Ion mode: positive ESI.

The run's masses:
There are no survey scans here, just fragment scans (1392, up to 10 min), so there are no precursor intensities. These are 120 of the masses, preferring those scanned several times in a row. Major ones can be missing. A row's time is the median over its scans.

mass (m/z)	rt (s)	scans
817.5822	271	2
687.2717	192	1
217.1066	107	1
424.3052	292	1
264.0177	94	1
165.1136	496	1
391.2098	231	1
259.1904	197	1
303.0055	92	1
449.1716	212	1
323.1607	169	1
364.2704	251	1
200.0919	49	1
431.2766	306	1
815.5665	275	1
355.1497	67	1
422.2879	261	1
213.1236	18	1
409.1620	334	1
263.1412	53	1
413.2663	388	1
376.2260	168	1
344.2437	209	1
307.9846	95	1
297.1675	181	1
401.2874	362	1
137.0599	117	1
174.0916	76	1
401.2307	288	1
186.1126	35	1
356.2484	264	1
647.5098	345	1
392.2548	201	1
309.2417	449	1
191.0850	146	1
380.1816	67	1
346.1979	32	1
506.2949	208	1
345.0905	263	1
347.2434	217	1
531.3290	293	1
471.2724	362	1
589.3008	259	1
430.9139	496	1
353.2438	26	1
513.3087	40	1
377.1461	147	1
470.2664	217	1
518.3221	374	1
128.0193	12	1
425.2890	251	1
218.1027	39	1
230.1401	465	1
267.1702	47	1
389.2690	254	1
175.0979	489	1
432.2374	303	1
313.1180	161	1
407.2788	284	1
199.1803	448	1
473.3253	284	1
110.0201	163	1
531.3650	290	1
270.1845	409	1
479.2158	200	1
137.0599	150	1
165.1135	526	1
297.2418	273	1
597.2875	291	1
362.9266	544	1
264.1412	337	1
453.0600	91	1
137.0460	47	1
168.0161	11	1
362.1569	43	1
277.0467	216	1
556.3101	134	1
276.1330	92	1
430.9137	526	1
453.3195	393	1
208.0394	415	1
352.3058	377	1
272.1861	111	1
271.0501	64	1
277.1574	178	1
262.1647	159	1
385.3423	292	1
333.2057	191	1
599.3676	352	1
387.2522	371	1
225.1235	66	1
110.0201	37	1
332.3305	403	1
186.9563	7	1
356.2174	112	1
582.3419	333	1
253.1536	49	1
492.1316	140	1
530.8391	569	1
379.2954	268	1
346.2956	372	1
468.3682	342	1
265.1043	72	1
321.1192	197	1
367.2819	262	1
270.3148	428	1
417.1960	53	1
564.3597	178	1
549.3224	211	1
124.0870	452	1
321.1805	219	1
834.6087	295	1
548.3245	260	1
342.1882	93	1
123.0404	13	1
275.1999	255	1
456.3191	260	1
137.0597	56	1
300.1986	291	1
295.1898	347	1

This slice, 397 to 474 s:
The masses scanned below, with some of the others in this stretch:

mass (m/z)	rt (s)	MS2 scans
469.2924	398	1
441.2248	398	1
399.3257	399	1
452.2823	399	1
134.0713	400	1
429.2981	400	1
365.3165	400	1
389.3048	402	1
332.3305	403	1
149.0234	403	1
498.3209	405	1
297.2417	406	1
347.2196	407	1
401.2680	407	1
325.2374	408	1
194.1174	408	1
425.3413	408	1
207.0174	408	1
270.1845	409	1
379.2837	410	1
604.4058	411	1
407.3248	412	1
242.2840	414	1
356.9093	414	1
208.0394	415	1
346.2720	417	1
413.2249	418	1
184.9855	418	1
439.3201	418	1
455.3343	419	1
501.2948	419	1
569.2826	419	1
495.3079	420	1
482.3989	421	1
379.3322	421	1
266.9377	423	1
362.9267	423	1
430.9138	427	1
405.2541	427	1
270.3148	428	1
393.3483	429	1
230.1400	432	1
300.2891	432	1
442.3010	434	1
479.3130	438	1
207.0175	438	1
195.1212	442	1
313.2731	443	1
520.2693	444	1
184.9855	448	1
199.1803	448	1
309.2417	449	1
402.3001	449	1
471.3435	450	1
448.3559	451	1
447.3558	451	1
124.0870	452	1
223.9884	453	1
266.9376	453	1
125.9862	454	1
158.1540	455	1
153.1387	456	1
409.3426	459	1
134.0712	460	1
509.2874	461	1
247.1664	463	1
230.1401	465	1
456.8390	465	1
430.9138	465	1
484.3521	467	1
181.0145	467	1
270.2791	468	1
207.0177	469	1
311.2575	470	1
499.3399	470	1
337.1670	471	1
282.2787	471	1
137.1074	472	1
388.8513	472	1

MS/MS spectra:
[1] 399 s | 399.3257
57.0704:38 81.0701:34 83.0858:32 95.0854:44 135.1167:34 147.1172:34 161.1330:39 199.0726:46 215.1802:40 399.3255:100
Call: C27H43O2+; most likely C27H46O4 as [M+H-2H2O]+. No structure assigned. Estimated probability 0.73. Likely class: Steroids and steroid derivatives.
Possible structures (probability): 0.21 3beta,7beta-Dihydroxy-5beta-cholestan-26-oic acid, CC(CCCC(C)C1CCC2C3C(O)CC4CC(O)CCC4(C)C3CCC12C)C(=O)O as [M+H-2H2O]+; 0.20 3-hydroxy-5-cholestenoic acid, CC(CCCC(C)C1CCC2C3CC=C4CC(O)CCC4(C)C3CCC12C)C(=O)O as [M+H-H2O]+; 0.59 something else
Assigned peaks: 57.0704 C4H9+; 81.0701 C6H9+; 83.0858 C6H11+; 95.0854 C7H11+; 135.1167 C10H15+; 147.1172 C11H15+; 161.1330 C12H17+; 215.1802 C16H23+; 399.3255 precursor

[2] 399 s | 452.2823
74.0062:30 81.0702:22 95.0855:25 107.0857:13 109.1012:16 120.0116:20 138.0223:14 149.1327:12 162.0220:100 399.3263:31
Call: [M+H]+ of C25H41NO4S; best candidate, uncertain: CC(=O)NC(CS(=O)CC=C(C)CCC=C(C)CCC=C(C)CCC=C(C)C)C(=O)O. Estimated probability 0.51.
Possible structures for C25H41NO4S [M+H]+ (probability): 0.51 CC(=O)NC(CS(=O)CC=C(C)CCC=C(C)CCC=C(C)CCC=C(C)C)C(=O)O; 0.49 something else
Assigned peaks: 74.0062 C2H4NS+; 81.0702 C6H9+; 95.0855 C7H11+; 107.0857 C8H11+; 109.1012 C8H13+; 120.0116 C3H6NO2S+; 138.0223 C3H8NO3S+; 149.1327 C11H17+; 162.0220 C5H8NO3S+

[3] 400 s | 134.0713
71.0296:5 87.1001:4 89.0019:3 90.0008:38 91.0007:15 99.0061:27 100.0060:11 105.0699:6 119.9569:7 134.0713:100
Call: Composition C7H8N3+; not identified further. A better scan would help confirm this.

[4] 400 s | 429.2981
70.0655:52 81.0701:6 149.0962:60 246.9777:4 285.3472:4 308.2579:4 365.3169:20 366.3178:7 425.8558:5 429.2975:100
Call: By mass alone: 81.0701 C6H9+, 70.0655 C4H8N+. Commonly read as 70.0655 (proline immonium), though other structures fit.

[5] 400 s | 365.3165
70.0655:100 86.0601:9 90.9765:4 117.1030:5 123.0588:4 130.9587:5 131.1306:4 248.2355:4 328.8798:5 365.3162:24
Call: Best ion formula, uncertain: C22H41N2O2+. Estimated probability 0.88.
Possible structures (probability): 0.09 CCCCCCCCC(C)NC(=O)C1CCCN1C(=O)C=CC(C)CC as [M+H]+; 0.04 methyl 15-(4-aminophenyl)pentadecanoate, COC(=O)CCCCCCCCCCCCCCc1ccc(N)cc1 as [M+NH4]+; 0.87 something else
Assigned peaks: 70.0655 C4H8N+; 86.0601 C4H8NO+; 117.1030 C5H13N2O+; 365.3162 precursor

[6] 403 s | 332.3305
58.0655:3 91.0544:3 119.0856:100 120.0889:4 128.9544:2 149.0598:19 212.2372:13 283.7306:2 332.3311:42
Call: Likely dodecyl-[(4-ethylphenyl)methyl]-dimethylazanium, CCCCCCCCCCCC[N+](C)(C)Cc1ccc(CC)cc1 or a close isomer (C23H42N, [M]+). Estimated probability 0.75.
Assigned peaks: 119.0856 C9H11+; 212.2372 C14H30N+; 332.3311 precursor

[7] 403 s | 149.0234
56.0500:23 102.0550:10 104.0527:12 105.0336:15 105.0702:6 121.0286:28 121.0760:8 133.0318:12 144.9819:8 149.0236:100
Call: Composition C8H5O3+; not identified further. A better scan would help confirm this.

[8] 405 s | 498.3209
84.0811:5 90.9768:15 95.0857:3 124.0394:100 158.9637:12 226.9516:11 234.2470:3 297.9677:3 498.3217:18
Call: Best ion formula, uncertain: C30H44NO5+. Estimated probability 0.73.
Assigned peaks: 84.0811 C5H10N+; 124.0394 C6H6NO2+; 498.3217 precursor

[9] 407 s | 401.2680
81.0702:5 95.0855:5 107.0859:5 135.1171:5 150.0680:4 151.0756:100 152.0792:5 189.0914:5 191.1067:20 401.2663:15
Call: C25H37O4+; most likely C25H36O4 as [M+H]+. No structure assigned. Estimated probability 0.88. Likely class: Prenol lipids.
Possible structures for C25H36O4 [M+H]+ (probability): 0.51 11'-carboxy-gamma-tocotrienol, CC(=CCCC1(C)CCc2cc(O)c(C)c(C)c2O1)CCC=C(C)CCC(=O)O; 0.08 CCCOC(=O)C(C)=CCCC(C)=CCCC1(C)CCc2cc(O)cc(C)c2O1; 0.41 something else
Assigned peaks: 81.0702 C6H9+; 95.0855 C7H11+; 107.0859 C8H11+; 135.1171 C10H15+; 151.0756 C9H11O2+; 189.0914 C12H13O2+; 191.1067 C12H15O2+; 401.2663 precursor

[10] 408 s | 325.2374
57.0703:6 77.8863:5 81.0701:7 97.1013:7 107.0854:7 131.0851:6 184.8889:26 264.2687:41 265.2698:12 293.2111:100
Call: Tentatively the lipid FA 18:3;O2 methyl ester (C19H32O4, [M+H]+). A better scan would help confirm this. Estimated probability 0.61.
Assigned peaks: 57.0703 C4H9+; 81.0701 C6H9+; 97.1013 C7H13+; 107.0854 C8H11+; 131.0851 C10H11+; 293.2111 C18H29O3+

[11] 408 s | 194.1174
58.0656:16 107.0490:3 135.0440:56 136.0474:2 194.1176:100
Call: [M]+ of C11H16NO2; best candidate, uncertain: (4-carboxyphenyl)methyl-trimethylazanium, C[N+](C)(C)Cc1ccc(C(=O)O)cc1. Estimated probability 0.58.
Possible structures for C11H16NO2 [M]+ (probability): 0.58 (4-carboxyphenyl)methyl-trimethylazanium, C[N+](C)(C)Cc1ccc(C(=O)O)cc1; 0.06 (3-carboxyphenyl)methyl-trimethylazanium, C[N+](C)(C)Cc1cccc(C(=O)O)c1; 0.36 something else
Assigned peaks: 58.0656 C3H8N+; 107.0490 C7H7O+; 135.0440 C8H7O2+; 194.1176 precursor

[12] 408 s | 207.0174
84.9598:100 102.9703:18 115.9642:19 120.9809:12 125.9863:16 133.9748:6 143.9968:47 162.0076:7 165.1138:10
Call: Reads as inorganic or metal-containing ion. Estimated probability 0.80.

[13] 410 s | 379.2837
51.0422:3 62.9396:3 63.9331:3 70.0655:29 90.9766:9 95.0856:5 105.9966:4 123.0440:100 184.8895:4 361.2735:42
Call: Mass differences fit H2O to 361.2735. By mass alone: 95.0856 C7H11+, 70.0655 C4H8N+. Commonly read as 70.0655 (proline immonium), though other structures fit.

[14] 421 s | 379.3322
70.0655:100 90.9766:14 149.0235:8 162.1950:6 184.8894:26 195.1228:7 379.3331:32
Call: Best ion formula, uncertain: C23H43N2O2+. This ion alone may not settle the call. Estimated probability 0.64.
Assigned peaks: 70.0655 C4H8N+; 379.3331 precursor

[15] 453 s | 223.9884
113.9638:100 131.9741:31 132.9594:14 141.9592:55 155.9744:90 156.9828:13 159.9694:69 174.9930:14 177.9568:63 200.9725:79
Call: Reads as inorganic or metal-containing ion. Estimated probability 0.80.

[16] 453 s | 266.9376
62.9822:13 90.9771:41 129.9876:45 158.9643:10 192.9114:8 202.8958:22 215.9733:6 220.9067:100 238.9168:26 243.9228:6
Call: Reads as inorganic or metal-containing ion. Estimated probability 0.80.

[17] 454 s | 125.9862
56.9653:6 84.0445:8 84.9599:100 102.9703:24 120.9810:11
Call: Reads as calcium adduct ion (CaC3H4NO2+). Estimated probability 0.65.

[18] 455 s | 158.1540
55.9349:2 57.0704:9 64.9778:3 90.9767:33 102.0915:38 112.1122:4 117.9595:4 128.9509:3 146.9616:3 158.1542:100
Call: C9H20NO+; most likely C9H19NO as [M+H]+. No structure assigned. Estimated probability 0.89.
Assigned peaks: 57.0704 C4H9+; 102.0915 C5H12NO+; 112.1122 C7H14N+; 158.1542 precursor

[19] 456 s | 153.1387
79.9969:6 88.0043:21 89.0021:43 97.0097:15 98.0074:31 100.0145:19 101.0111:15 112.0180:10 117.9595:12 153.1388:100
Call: Composition C9H17N2+; not identified further. This ion alone may not settle the call. Much of the strong signal is not assigned to this ion.

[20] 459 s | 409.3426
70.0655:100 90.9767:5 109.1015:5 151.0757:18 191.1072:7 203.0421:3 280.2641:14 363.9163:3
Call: Best ion formula, uncertain: C24H45N2O3+. Estimated probability 0.63.
Assigned peaks: 70.0655 C4H8N+; 109.1015 C8H13+; 151.0757 C9H11O2+; 191.1072 C12H15O2+; 280.2641 C18H34NO+

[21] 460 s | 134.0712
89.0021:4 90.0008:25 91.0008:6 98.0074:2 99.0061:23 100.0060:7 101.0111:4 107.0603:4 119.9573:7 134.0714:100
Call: Best ion formula, uncertain: C7H8N3+. Possibly formed in the source.

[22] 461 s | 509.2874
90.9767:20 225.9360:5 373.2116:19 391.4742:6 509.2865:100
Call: Composition C29H42NaO6+; not identified further. This ion alone may not settle the call.

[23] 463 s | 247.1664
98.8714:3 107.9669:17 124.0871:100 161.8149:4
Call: Composition C12H19N6+; not identified further. A better scan would help confirm this. Estimated probability 0.93.
Assigned peaks: 124.0871 C6H10N3+

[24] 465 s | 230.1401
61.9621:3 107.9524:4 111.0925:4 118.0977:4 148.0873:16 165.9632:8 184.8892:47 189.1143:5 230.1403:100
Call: Best ion formula, uncertain: C12H16N5+. This ion alone may not settle the call.

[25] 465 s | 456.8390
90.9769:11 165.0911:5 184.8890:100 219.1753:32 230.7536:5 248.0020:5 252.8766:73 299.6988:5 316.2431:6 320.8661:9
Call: Reads as inorganic or metal-containing ion. Estimated probability 0.80.

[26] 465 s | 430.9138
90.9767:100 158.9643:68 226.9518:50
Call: Reads as salt cluster ion. Estimated probability 0.84.

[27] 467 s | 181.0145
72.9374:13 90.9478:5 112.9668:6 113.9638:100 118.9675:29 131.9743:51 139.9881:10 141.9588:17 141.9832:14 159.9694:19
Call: Reads as inorganic or metal-containing ion. Estimated probability 0.80.

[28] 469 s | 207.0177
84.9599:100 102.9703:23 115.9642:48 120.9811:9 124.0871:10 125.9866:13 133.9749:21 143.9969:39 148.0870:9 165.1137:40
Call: Reads as inorganic or metal-containing ion. A better scan would help confirm this. Estimated probability 0.78.

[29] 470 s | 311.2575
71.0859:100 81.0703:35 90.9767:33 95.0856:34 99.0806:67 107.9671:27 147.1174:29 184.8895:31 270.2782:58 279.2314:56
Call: Tentatively the lipid FA 18:2;O methyl ester (C19H34O3, [M+H]+). Estimated probability 0.55.
Assigned peaks: 71.0859 C5H11+; 81.0703 C6H9+; 95.0856 C7H11+; 99.0806 C6H11O+; 147.1174 C11H15+; 279.2314 C18H31O2+

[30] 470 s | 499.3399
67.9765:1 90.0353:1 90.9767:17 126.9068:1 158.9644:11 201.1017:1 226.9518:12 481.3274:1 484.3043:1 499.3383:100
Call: Composition C29H48NaO5+; not identified further. This ion alone may not settle the call.

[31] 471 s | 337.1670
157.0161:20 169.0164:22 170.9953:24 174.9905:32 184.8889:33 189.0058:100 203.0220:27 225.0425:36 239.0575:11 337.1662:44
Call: Reads as metal adduct ion. Estimated probability 0.88.

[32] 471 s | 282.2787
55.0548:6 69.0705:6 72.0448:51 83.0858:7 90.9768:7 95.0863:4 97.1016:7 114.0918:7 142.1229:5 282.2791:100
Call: Tentatively the lipid FA 16:1 amide of dimethylamine (C18H35NO, [M+H]+). Estimated probability 0.57.
Assigned peaks: 55.0548 C4H7+; 69.0705 C5H9+; 72.0448 C3H6NO+; 83.0858 C6H11+; 95.0863 C7H11+; 97.1016 C7H13+; 114.0918 C6H12NO+; 142.1229 C8H16NO+; 282.2791 precursor

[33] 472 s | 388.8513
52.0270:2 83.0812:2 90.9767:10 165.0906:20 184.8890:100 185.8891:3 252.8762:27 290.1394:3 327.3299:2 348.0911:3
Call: Reads as inorganic or metal-containing ion. Estimated probability 0.80.

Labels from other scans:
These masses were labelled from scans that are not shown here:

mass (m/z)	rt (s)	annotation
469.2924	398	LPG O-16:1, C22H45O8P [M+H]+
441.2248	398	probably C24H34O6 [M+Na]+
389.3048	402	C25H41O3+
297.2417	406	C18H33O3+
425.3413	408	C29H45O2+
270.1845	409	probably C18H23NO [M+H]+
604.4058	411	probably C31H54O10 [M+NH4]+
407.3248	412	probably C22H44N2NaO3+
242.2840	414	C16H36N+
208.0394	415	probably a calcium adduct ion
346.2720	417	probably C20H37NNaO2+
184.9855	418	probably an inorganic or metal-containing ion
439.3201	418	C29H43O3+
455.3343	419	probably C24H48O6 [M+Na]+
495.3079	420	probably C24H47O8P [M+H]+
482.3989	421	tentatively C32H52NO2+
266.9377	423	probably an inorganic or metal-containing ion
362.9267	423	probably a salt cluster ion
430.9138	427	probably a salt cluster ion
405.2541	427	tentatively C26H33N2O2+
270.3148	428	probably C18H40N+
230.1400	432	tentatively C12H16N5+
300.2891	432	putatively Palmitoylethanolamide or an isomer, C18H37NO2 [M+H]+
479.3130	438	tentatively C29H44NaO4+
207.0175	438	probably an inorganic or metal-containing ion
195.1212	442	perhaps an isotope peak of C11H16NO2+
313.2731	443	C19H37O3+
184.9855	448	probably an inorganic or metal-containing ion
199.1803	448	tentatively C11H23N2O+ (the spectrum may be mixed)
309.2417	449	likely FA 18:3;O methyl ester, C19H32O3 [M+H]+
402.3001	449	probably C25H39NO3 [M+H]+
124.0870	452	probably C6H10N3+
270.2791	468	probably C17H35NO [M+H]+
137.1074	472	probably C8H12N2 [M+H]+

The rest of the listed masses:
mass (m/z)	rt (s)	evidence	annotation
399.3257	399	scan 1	probably C27H46O4 [M+H-2H2O]+
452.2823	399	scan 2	tentatively CC(=O)NC(CS(=O)CC=C(C)CCC=C(C)CCC=C(C)CCC=C(C)C)C(=O)O, C25H41NO4S [M+H]+
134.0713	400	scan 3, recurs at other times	probably C7H8N3+ (perhaps background, or a peak's tail)
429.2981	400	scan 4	unassigned
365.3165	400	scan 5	tentatively C22H41N2O2+
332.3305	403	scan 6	likely dodecyl-[(4-ethylphenyl)methyl]-dimethylazanium or an isomer, C23H42N [M]+, usually a lab contaminant
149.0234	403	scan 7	probably C8H5O3+
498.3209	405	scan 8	tentatively C30H44NO5+
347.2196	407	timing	probably [M+Na]+ of the molecule that gives 325.2374 (tentatively FA 18:3;O2 methyl ester)
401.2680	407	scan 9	probably C25H36O4 [M+H]+
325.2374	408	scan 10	tentatively FA 18:3;O2 methyl ester, C19H32O4 [M+H]+
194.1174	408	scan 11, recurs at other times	tentatively (4-carboxyphenyl)methyl-trimethylazanium, C11H16NO2 [M]+, usually a lab contaminant (perhaps background, or a peak's tail)
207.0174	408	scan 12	probably an inorganic or metal-containing ion
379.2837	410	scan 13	unassigned
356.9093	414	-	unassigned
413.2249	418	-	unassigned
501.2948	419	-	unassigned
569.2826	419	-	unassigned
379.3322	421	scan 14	tentatively C23H43N2O2+
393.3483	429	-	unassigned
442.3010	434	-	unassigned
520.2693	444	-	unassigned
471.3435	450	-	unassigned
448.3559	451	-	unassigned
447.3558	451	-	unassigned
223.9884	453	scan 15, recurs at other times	probably an inorganic or metal-containing ion (perhaps background, or a peak's tail)
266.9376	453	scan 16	probably an inorganic or metal-containing ion
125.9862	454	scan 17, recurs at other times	probably a calcium adduct ion (perhaps background, or a peak's tail)
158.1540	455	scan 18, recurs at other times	probably C9H19NO [M+H]+ (perhaps background, or a peak's tail)
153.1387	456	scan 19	probably C9H17N2+ (the spectrum may be mixed)
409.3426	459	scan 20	tentatively C24H45N2O3+
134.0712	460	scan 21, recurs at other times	tentatively C7H8N3+ (perhaps background, or a peak's tail)
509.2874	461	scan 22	probably C29H42NaO6+
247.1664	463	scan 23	probably C12H19N6+
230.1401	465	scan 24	tentatively C12H16N5+
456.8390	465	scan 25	probably an inorganic or metal-containing ion
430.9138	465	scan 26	probably a salt cluster ion
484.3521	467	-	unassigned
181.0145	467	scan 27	probably an inorganic or metal-containing ion
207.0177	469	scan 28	probably an inorganic or metal-containing ion
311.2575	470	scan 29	tentatively FA 18:2;O methyl ester, C19H34O3 [M+H]+
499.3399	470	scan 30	probably C29H48NaO5+
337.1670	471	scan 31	probably a metal adduct ion
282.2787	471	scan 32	tentatively FA 16:1 amide of dimethylamine, C18H35NO [M+H]+
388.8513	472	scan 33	probably an inorganic or metal-containing ion

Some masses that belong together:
- At 408 s, 2 masses probably come from one molecule, tentatively FA 18:3;O2 methyl ester (C19H32O4): 325.2374 [M+H]+ and 347.2196 [M+Na]+.